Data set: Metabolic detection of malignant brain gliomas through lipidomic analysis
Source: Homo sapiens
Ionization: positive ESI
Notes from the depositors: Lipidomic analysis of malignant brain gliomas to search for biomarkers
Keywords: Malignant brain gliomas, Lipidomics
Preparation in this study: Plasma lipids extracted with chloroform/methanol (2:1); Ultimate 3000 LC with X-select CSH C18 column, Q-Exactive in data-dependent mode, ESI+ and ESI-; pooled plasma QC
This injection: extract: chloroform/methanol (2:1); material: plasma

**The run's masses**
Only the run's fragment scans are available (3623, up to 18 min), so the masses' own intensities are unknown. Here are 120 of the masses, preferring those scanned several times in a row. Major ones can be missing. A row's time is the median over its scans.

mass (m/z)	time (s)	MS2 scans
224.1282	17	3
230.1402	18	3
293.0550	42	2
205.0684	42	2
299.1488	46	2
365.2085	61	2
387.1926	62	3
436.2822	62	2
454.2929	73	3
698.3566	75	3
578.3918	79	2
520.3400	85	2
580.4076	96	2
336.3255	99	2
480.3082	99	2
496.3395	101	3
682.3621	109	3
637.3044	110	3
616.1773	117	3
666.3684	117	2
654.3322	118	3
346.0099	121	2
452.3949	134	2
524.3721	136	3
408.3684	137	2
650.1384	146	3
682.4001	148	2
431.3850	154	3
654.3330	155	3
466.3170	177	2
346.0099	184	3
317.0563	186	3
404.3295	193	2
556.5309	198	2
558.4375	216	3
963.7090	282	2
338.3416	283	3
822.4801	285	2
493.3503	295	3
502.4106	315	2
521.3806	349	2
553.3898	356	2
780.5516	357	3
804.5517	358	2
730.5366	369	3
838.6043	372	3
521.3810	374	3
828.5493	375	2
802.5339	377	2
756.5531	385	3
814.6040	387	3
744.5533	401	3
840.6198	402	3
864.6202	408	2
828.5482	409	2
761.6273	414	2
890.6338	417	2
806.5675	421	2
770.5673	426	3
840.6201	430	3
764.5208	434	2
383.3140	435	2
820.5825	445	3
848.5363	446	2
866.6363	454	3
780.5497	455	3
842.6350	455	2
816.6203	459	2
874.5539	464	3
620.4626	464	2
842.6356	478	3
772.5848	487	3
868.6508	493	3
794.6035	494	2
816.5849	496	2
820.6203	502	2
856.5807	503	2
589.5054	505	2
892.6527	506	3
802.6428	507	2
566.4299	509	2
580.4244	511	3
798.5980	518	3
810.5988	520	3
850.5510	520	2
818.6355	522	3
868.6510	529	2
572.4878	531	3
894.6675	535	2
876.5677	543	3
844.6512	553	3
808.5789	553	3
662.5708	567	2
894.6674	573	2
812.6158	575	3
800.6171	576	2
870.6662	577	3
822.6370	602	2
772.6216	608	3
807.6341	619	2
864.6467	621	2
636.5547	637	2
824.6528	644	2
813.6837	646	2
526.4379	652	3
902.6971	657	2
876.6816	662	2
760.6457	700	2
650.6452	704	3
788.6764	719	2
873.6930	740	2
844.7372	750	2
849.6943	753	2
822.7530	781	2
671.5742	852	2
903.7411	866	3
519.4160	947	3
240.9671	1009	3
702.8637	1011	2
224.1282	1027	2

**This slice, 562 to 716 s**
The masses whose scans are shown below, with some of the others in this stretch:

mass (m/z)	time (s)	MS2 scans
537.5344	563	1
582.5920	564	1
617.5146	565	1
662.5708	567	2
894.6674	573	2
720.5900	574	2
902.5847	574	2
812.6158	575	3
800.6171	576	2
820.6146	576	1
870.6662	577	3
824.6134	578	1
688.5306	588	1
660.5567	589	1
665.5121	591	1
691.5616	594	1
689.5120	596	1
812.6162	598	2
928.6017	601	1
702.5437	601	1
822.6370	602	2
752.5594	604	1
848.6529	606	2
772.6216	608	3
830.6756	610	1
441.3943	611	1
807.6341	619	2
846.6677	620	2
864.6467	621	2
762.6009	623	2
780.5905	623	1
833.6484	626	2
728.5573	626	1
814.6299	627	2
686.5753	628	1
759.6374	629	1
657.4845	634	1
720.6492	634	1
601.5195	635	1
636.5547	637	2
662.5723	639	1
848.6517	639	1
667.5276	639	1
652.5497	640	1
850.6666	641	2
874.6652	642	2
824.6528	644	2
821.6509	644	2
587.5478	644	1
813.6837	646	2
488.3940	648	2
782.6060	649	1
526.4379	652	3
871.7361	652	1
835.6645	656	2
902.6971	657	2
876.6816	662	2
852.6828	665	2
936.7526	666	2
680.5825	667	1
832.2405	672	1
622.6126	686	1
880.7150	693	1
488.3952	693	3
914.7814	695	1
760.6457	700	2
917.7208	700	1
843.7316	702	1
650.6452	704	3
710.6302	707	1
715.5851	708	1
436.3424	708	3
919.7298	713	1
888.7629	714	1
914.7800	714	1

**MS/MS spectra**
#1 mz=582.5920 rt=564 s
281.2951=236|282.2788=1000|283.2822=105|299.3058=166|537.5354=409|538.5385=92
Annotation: Likely N-[2-(hexadecanoylamino)ethyl]octadecanamide, CCCCCCCCCCCCCCCCCC(=O)NCCNC(=O)CCCCCCCCCCCCCCC or a close isomer (C36H72N2O2, [M+NH4]+). Confidence 0.71.
Peaks: 537.5354 C34H69N2O2+ | 299.3058 C18H39N2O+ | 282.2788 C18H36NO+ | 281.2951 C18H37N2+

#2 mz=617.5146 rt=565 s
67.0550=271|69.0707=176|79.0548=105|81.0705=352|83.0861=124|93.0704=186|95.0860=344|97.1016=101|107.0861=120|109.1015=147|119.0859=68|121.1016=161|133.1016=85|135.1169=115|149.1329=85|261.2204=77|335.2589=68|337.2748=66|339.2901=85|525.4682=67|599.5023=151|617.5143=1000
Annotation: Tentative composition C39H69O5+.
Peaks: 617.5143 precursor | 525.4682 C36H61O2+ | 339.2901 C21H39O3+ | 337.2748 C21H37O3+ | 335.2589 C21H35O3+ | 149.1329 C11H17+ | 135.1169 C10H15+ | 133.1016 C10H13+ | 121.1016 C9H13+ | 119.0859 C9H11+ | 109.1015 C8H13+ | 107.0861 C8H11+ | 97.1016 C7H13+ | 95.0860 C7H11+ | 93.0704 C7H9+ | 83.0861 C6H11+ | 81.0705 C6H9+ | 79.0548 C6H7+ | 69.0707 C5H9+ | 67.0550 C5H7+

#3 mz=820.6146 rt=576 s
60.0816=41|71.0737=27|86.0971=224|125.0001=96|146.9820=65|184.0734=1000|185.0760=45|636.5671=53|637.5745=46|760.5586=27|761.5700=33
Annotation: A weak lead: PC O-40:7, C48H84NO7P, [M+H]+. What was isolated is the M+2 isotope of that ion. Confidence 0.68.

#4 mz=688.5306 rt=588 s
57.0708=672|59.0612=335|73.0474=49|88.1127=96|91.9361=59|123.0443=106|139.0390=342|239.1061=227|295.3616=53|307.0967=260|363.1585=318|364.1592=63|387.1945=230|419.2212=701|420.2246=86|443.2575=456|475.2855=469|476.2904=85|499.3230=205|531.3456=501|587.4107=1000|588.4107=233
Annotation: Fragments with one fitting formula: 88.1127 C5H14N+, 59.0612 C2H7N2+, 57.0708 C4H9+.

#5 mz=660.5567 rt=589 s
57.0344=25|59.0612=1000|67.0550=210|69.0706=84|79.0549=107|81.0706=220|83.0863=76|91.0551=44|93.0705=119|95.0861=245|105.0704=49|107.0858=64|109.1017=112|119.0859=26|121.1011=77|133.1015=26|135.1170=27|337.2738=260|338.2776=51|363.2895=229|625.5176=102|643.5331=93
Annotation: Level 3: DG 18:2_20:3 | C41H70O5 | [M+NH4]+. Double-bond positions are not determined.
Peaks: 643.5331 C41H71O5+ | 363.2895 C23H39O3+ | 337.2738 C21H37O3+ | 121.1011 C9H13+ | 109.1017 C8H13+ | 107.0858 C8H11+ | 105.0704 C8H9+ | 95.0861 C7H11+ | 93.0705 C7H9+ | 91.0551 C7H7+ | 83.0863 C6H11+ | 81.0706 C6H9+ | 79.0549 C6H7+ | 69.0706 C5H9+ | 67.0550 C5H7+

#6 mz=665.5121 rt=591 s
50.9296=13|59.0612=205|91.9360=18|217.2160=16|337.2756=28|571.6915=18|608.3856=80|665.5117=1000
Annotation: Elutes with scan 5, and the two masses fit one molecule, C41H70O5, as [M+NH4]+ there and [M+Na]+ here. So this ion is probably C41H70NaO5+.

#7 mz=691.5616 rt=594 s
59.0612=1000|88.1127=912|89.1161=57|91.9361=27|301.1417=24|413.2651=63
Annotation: Ranked ion formulas (unconfirmed): C41H75N2O6+, score 0.22. Fragments with one fitting formula: 88.1127 C5H14N+, 59.0612 C2H7N2+.

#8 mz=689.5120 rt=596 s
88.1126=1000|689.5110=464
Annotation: Tentative composition C43H70NaO5+. This ion alone may not settle the call. Much of the strong signal is not assigned to this ion.

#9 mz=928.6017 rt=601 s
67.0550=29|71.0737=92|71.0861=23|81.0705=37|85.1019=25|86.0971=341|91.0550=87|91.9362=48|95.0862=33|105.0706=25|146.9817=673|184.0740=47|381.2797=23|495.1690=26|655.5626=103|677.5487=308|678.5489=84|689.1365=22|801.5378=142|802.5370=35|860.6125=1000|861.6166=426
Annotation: Fragments with one fitting formula: 91.0550 C7H7+, 86.0971 C5H12N+.

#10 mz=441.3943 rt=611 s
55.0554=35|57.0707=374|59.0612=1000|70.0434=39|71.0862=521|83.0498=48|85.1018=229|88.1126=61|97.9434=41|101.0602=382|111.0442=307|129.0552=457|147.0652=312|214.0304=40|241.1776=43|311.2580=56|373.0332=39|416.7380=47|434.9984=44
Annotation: Likely formula C27H52O4 ([M+H]+, ion C27H53O4+). Confidence 0.90.
Candidates for C27H52O4 [M+H]+, with the chance of each: 0.14 CCCCCCCCCCCCCOC(=O)CCCCC(=O)OCCCCCCCC (in silico) | 0.86 none of these
Peaks: 311.2580 C19H35O3+ | 147.0652 C6H11O4+ | 129.0552 C6H9O3+ | 111.0442 C6H7O2+ | 101.0602 C5H9O2+ | 85.1018 C6H13+ | 83.0498 C5H7O+ | 71.0862 C5H11+ | 57.0707 C4H9+

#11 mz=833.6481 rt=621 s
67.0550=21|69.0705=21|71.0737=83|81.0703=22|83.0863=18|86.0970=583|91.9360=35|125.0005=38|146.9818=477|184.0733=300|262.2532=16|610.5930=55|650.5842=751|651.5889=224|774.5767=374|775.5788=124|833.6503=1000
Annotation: Ion formula C47H91N2NaO6P+; adduct and structure open. Confidence 0.99.
Peaks: 833.6503 precursor | 774.5767 C44H82NNaO6P+ | 146.9818 C2H5NaO4P+ | 86.0970 C5H12N+

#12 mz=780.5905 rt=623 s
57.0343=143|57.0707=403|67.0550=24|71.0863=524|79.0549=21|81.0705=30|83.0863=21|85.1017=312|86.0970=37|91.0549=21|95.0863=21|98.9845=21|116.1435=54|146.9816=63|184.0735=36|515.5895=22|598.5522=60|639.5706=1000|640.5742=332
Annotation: Tentative composition C45H83NO7P+. Confidence 0.84. Likely class: Glycerophospholipids.
Peaks: 639.5706 C43H75O3+ | 116.1435 C7H18N+ | 85.1017 C6H13+ | 71.0863 C5H11+ | 57.0707 C4H9+ | 57.0343 C3H5O+

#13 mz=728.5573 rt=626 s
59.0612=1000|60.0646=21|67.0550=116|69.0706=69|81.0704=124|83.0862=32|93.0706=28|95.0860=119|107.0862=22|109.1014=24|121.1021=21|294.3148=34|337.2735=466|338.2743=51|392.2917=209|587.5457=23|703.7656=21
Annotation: Ion formula C41H79NO7P+; adduct and structure open. Confidence 0.95. Likely class: Glycerophospholipids.
Peaks: 392.2917 C24H40O4+• | 337.2735 C21H37O3+ | 95.0860 C7H11+ | 81.0704 C6H9+ | 69.0706 C5H9+ | 67.0550 C5H7+

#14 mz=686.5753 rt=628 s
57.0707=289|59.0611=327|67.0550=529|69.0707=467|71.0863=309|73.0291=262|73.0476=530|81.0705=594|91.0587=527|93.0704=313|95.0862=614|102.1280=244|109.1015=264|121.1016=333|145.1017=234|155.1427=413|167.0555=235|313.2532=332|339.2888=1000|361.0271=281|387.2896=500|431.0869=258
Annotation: Ion formula C43H76NO5+; adduct and structure open. Confidence 0.98.
Peaks: 387.2896 C25H39O3+ | 313.2532 C22H33O+ | 155.1427 C10H19O+ | 145.1017 C11H13+ | 121.1016 C9H13+ | 109.1015 C8H13+ | 95.0862 C7H11+ | 93.0704 C7H9+ | 81.0705 C6H9+ | 73.0291 C3H5O2+ | 71.0863 C5H11+ | 69.0707 C5H9+ | 67.0550 C5H7+ | 57.0707 C4H9+

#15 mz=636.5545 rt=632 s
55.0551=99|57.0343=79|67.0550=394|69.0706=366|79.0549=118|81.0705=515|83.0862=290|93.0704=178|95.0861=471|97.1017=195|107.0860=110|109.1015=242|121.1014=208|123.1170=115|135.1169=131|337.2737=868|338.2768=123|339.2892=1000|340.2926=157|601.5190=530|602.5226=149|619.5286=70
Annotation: Level 3: DG 18:1_18:2 | C39H70O5 | [M+NH4]+. Chain lengths come from the fragments; sn-positions and double-bond positions are open.
Peaks: 601.5190 C39H69O4+ | 339.2892 C21H39O3+ | 337.2737 C21H37O3+ | 135.1169 C10H15+ | 123.1170 C9H15+ | 121.1014 C9H13+ | 109.1015 C8H13+ | 107.0860 C8H11+ | 97.1017 C7H13+ | 95.0861 C7H11+ | 93.0704 C7H9+ | 83.0862 C6H11+ | 81.0705 C6H9+ | 79.0549 C6H7+ | 69.0706 C5H9+ | 67.0550 C5H7+ | 57.0343 C3H5O+ | 55.0551 C4H7+

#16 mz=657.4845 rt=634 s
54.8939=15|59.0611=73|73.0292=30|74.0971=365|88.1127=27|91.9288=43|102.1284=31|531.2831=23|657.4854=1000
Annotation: Elutes with scan 15, and the two masses fit one molecule, C39H70O5, as [M+NH4]+ there and [M+K]+ here. So this ion is probably C39H70KO5+.

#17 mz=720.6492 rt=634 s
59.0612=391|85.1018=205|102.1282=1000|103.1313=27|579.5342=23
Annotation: Fragments with one fitting formula: 102.1282 C6H16N+, 85.1018 C6H13+, 59.0612 C2H7N2+.

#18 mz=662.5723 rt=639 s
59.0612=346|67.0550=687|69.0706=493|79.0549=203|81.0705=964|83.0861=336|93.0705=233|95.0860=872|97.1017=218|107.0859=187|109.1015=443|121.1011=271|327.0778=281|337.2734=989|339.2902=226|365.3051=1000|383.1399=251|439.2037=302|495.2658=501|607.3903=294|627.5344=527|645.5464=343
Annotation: Fragments are those of a diacylglycerol. Mass fits DG 18:2_20:2, C41H72O5, as [M+NH4]+. Chain lengths come from the fragments; sn-positions and double-bond positions are open.
Peaks: 645.5464 C41H73O5+ | 627.5344 C41H71O4+ | 365.3051 C23H41O3+ | 339.2902 C21H39O3+ | 337.2734 C21H37O3+ | 121.1011 C9H13+ | 109.1015 C8H13+ | 107.0859 C8H11+ | 97.1017 C7H13+ | 95.0860 C7H11+ | 93.0705 C7H9+ | 83.0861 C6H11+ | 81.0705 C6H9+ | 79.0549 C6H7+ | 69.0706 C5H9+ | 67.0550 C5H7+

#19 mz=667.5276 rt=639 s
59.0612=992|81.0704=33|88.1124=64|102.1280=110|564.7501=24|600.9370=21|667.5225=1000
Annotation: Appears at about the same time as scan 18, and together they fit one molecule, C41H72O5, as [M+NH4]+ there and [M+Na]+ here. Without that clue: Ranked ion formulas (unconfirmed): C38H71N2O7+, score 0.12. Fragments with one fitting formula: 102.1280 C6H16N+, 88.1124 C5H14N+, 59.0612 C2H7N2+.

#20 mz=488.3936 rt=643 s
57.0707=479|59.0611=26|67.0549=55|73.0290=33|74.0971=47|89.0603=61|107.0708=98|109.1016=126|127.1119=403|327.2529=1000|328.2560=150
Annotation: Tentative composition C27H54NO6+.
Peaks: 327.2529 C19H35O4+ | 127.1119 C8H15O+ | 109.1016 C8H13+ | 107.0708 C4H11O3+ | 67.0549 C5H7+ | 57.0707 C4H9+

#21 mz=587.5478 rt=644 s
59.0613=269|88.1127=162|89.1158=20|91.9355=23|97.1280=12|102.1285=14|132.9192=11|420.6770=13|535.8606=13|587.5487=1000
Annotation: [M+Na]+ of C36H72N2O2; a weak lead is N-[2-(hexadecanoylamino)ethyl]octadecanamide, CCCCCCCCCCCCCCCCCC(=O)NCCNC(=O)CCCCCCCCCCCCCCC or something close to it. This ion alone may not settle the call. Confidence 0.69.
Peaks: 587.5487 precursor | 102.1285 C6H16N+ | 88.1127 C5H14N+ | 59.0613 C2H7N2+

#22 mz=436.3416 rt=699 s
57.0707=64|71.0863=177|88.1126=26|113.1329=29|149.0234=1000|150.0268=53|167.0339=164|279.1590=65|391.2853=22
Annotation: Likely formula C26H42O4 ([M+NH4]+, ion C26H46NO4+). Confidence 0.93.
Candidates for C26H42O4 [M+NH4]+, with the chance of each: 0.11 Dinonyl phthalate, CCCCCCCCCOC(=O)c1ccccc1C(=O)OCCCCCCCCC | 0.05 Octyl decyl phthalate, CCCCCCCCCCOC(=O)c1ccccc1C(=O)OCCCCCCCC | 0.04 1-O-heptyl 2-O-undecyl benzene-1,2-dicarboxylate, CCCCCCCCCCCOC(=O)c1ccccc1C(=O)OCCCCCCC | 0.03 bis(2-ethylheptyl) benzene-1,2-dicarboxylate, CCCCCC(CC)COC(=O)c1ccccc1C(=O)OCC(CC)CCCCC | 0.77 none of these
Peaks: 279.1590 C16H23O4+ | 167.0339 C8H7O4+ | 149.0234 C8H5O3+ | 71.0863 C5H11+ | 57.0707 C4H9+

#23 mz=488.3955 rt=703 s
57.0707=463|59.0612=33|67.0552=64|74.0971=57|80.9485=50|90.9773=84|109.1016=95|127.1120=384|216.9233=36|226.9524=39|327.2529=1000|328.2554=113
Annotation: Tentative composition C27H54NO6+.
Peaks: 327.2529 C19H35O4+ | 127.1120 C8H15O+ | 109.1016 C8H13+ | 67.0552 C5H7+ | 57.0707 C4H9+

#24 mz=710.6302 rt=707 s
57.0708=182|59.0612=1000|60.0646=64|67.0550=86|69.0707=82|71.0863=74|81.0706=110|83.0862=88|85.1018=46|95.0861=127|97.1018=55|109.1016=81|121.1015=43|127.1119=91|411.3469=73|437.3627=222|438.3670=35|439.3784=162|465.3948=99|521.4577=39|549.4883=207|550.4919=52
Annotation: Lipid: TG 40:1 (C43H80O6, [M+NH4]+).
Peaks: 549.4883 C35H65O4+ | 465.3948 C29H53O4+ | 439.3784 C27H51O4+ | 437.3627 C27H49O4+ | 411.3469 C25H47O4+ | 127.1119 C8H15O+ | 121.1015 C9H13+ | 109.1016 C8H13+ | 97.1018 C7H13+ | 95.0861 C7H11+ | 85.1018 C6H13+ | 83.0862 C6H11+ | 81.0706 C6H9+ | 71.0863 C5H11+ | 69.0707 C5H9+ | 67.0550 C5H7+ | 57.0708 C4H9+

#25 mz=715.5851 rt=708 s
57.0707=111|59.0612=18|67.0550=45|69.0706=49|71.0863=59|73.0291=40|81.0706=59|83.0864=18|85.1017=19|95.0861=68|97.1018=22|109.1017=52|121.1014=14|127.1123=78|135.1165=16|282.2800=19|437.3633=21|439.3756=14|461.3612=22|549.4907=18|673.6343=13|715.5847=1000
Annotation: Appears at about the same time as scan 24, and together they fit one molecule, C43H80O6, as [M+NH4]+ there and [M+Na]+ here. That would make the ion C43H80NaO6+.
Peaks: 715.5847 precursor | 549.4907 C35H65O4+ | 461.3612 C27H50NaO4+ | 439.3756 C25H52NaO4+ | 135.1165 C10H15+ | 127.1123 C8H15O+ | 121.1014 C9H13+ | 109.1017 C8H13+ | 97.1018 C7H13+ | 95.0861 C7H11+ | 85.1017 C6H13+ | 83.0864 C6H11+ | 81.0706 C6H9+ | 73.0291 C3H5O2+ | 71.0863 C5H11+ | 69.0706 C5H9+ | 67.0550 C5H7+ | 57.0707 C4H9+

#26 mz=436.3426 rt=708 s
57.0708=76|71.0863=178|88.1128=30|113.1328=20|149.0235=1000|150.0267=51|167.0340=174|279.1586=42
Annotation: Likely formula C26H42O4 ([M+NH4]+, ion C26H46NO4+). Confidence 0.93.
Candidates for C26H42O4 [M+NH4]+, with the chance of each: 0.11 Dinonyl phthalate, CCCCCCCCCOC(=O)c1ccccc1C(=O)OCCCCCCCCC | 0.05 Octyl decyl phthalate, CCCCCCCCCCOC(=O)c1ccccc1C(=O)OCCCCCCCC | 0.04 1-O-heptyl 2-O-undecyl benzene-1,2-dicarboxylate, CCCCCCCCCCCOC(=O)c1ccccc1C(=O)OCCCCCCC | 0.03 bis(2-ethylheptyl) benzene-1,2-dicarboxylate, CCCCCC(CC)COC(=O)c1ccccc1C(=O)OCC(CC)CCCCC | 0.77 none of these
Peaks: 167.0340 C8H7O4+ | 149.0235 C8H5O3+ | 71.0863 C5H11+ | 57.0708 C4H9+

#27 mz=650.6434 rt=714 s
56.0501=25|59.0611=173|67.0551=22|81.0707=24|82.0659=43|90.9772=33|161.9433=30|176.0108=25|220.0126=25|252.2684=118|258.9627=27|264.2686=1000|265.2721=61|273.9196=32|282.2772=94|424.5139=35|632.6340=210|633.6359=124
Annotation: Likely formula C42H83NO3 ([M+H]+, ion C42H84NO3+). This scan alone may not settle the call. Confidence 0.89.
Peaks: 632.6340 C42H82NO2+ | 264.2686 C18H34N+ | 252.2684 C17H34N+ | 82.0659 C5H8N+

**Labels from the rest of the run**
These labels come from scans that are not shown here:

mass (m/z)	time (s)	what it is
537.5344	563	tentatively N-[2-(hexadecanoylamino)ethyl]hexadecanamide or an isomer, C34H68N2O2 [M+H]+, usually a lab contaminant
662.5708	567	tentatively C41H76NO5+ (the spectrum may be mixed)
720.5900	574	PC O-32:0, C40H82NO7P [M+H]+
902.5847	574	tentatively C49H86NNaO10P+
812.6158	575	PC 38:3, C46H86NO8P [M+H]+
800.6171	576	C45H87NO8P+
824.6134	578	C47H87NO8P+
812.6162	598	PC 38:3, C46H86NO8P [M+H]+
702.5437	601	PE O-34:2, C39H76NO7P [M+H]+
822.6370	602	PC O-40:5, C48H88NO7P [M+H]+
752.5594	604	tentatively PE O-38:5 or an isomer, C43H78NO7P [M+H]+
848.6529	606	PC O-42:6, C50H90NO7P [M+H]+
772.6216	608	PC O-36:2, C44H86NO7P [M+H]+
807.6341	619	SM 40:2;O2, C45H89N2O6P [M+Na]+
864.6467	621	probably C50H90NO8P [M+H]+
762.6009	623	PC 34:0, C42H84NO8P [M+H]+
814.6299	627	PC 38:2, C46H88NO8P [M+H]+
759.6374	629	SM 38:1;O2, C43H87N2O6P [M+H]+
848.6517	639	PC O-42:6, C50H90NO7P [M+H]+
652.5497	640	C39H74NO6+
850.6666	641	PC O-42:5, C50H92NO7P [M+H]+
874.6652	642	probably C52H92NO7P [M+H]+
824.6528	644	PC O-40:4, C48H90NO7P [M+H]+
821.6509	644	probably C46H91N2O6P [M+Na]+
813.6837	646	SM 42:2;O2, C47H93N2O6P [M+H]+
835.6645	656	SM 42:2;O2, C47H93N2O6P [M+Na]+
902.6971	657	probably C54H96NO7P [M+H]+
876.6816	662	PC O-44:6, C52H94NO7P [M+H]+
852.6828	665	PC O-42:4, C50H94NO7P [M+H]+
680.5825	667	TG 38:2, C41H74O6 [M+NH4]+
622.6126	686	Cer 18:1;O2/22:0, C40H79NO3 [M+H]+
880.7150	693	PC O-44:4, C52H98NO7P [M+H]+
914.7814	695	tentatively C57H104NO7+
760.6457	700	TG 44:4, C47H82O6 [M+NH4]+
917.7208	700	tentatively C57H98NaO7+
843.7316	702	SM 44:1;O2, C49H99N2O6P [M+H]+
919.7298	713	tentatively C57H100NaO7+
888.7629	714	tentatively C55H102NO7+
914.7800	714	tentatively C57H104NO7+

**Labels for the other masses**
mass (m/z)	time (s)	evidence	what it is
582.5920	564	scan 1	likely N-[2-(hexadecanoylamino)ethyl]octadecanamide or an isomer, C36H72N2O2 [M+NH4]+, usually a lab contaminant
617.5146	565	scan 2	tentatively C39H69O5+
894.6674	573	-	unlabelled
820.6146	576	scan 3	perhaps an isotope peak of C48H85NO7P+
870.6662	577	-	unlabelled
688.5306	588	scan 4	unlabelled
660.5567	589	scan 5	DG 18:2_20:3, C41H70O5 [M+NH4]+
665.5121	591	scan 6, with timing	probably [M+Na]+ of the molecule that gives 660.5567 (DG 18:2_20:3)
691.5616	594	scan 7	unlabelled
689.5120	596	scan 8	tentatively C43H70NaO5+ (the spectrum may be mixed)
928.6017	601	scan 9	unlabelled
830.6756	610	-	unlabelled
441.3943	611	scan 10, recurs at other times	probably C27H52O4 [M+H]+ (perhaps background, or a peak's tail)
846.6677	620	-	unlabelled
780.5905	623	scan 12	tentatively C45H83NO7P+
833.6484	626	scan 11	C47H91N2NaO6P+
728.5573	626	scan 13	C41H79NO7P+
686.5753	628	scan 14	C43H76NO5+
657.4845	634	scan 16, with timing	probably [M+K]+ of the molecule that gives 636.5547 (DG 18:1_18:2)
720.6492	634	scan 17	unlabelled
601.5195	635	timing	probably [M+H-H2O]+ of the molecule that gives 636.5547 (DG 18:1_18:2)
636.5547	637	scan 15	DG 18:1_18:2, C39H70O5 [M+NH4]+
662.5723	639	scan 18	DG 18:2_20:2, C41H72O5 [M+NH4]+
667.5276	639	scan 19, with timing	probably [M+Na]+ of the molecule that gives 662.5723 (DG 18:2_20:2)
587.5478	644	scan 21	tentatively N-[2-(hexadecanoylamino)ethyl]octadecanamide or an isomer, C36H72N2O2 [M+Na]+, usually a lab contaminant
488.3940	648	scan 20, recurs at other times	tentatively C27H54NO6+ (perhaps background, or a peak's tail)
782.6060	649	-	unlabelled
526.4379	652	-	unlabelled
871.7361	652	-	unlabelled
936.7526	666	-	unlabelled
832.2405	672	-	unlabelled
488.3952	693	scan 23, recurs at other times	tentatively C27H54NO6+ (perhaps background, or a peak's tail)
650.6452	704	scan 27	probably C42H83NO3 [M+H]+
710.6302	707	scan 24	TG 40:1, C43H80O6 [M+NH4]+
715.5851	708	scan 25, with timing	probably [M+Na]+ of the molecule that gives 710.6302 (TG 40:1)
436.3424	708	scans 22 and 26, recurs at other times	probably C26H42O4 [M+NH4]+ (perhaps background, or a peak's tail)

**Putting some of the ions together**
- At 589 s, 2 masses probably come from one molecule, DG 18:2_20:3 (C41H70O5): 660.5567 [M+NH4]+ and 665.5121 [M+Na]+.
- At 637 s, 3 masses probably come from one molecule, DG 18:1_18:2 (C39H70O5): 636.5547 [M+NH4]+, 657.4845 [M+K]+ and 601.5195 [M+H-H2O]+.
- At 639 s, 2 masses probably come from one molecule, DG 18:2_20:2 (C41H72O5): 662.5723 [M+NH4]+ and 667.5276 [M+Na]+.
- At 707 s, 2 masses probably come from one molecule, TG 40:1 (C43H80O6): 710.6302 [M+NH4]+ and 715.5851 [M+Na]+.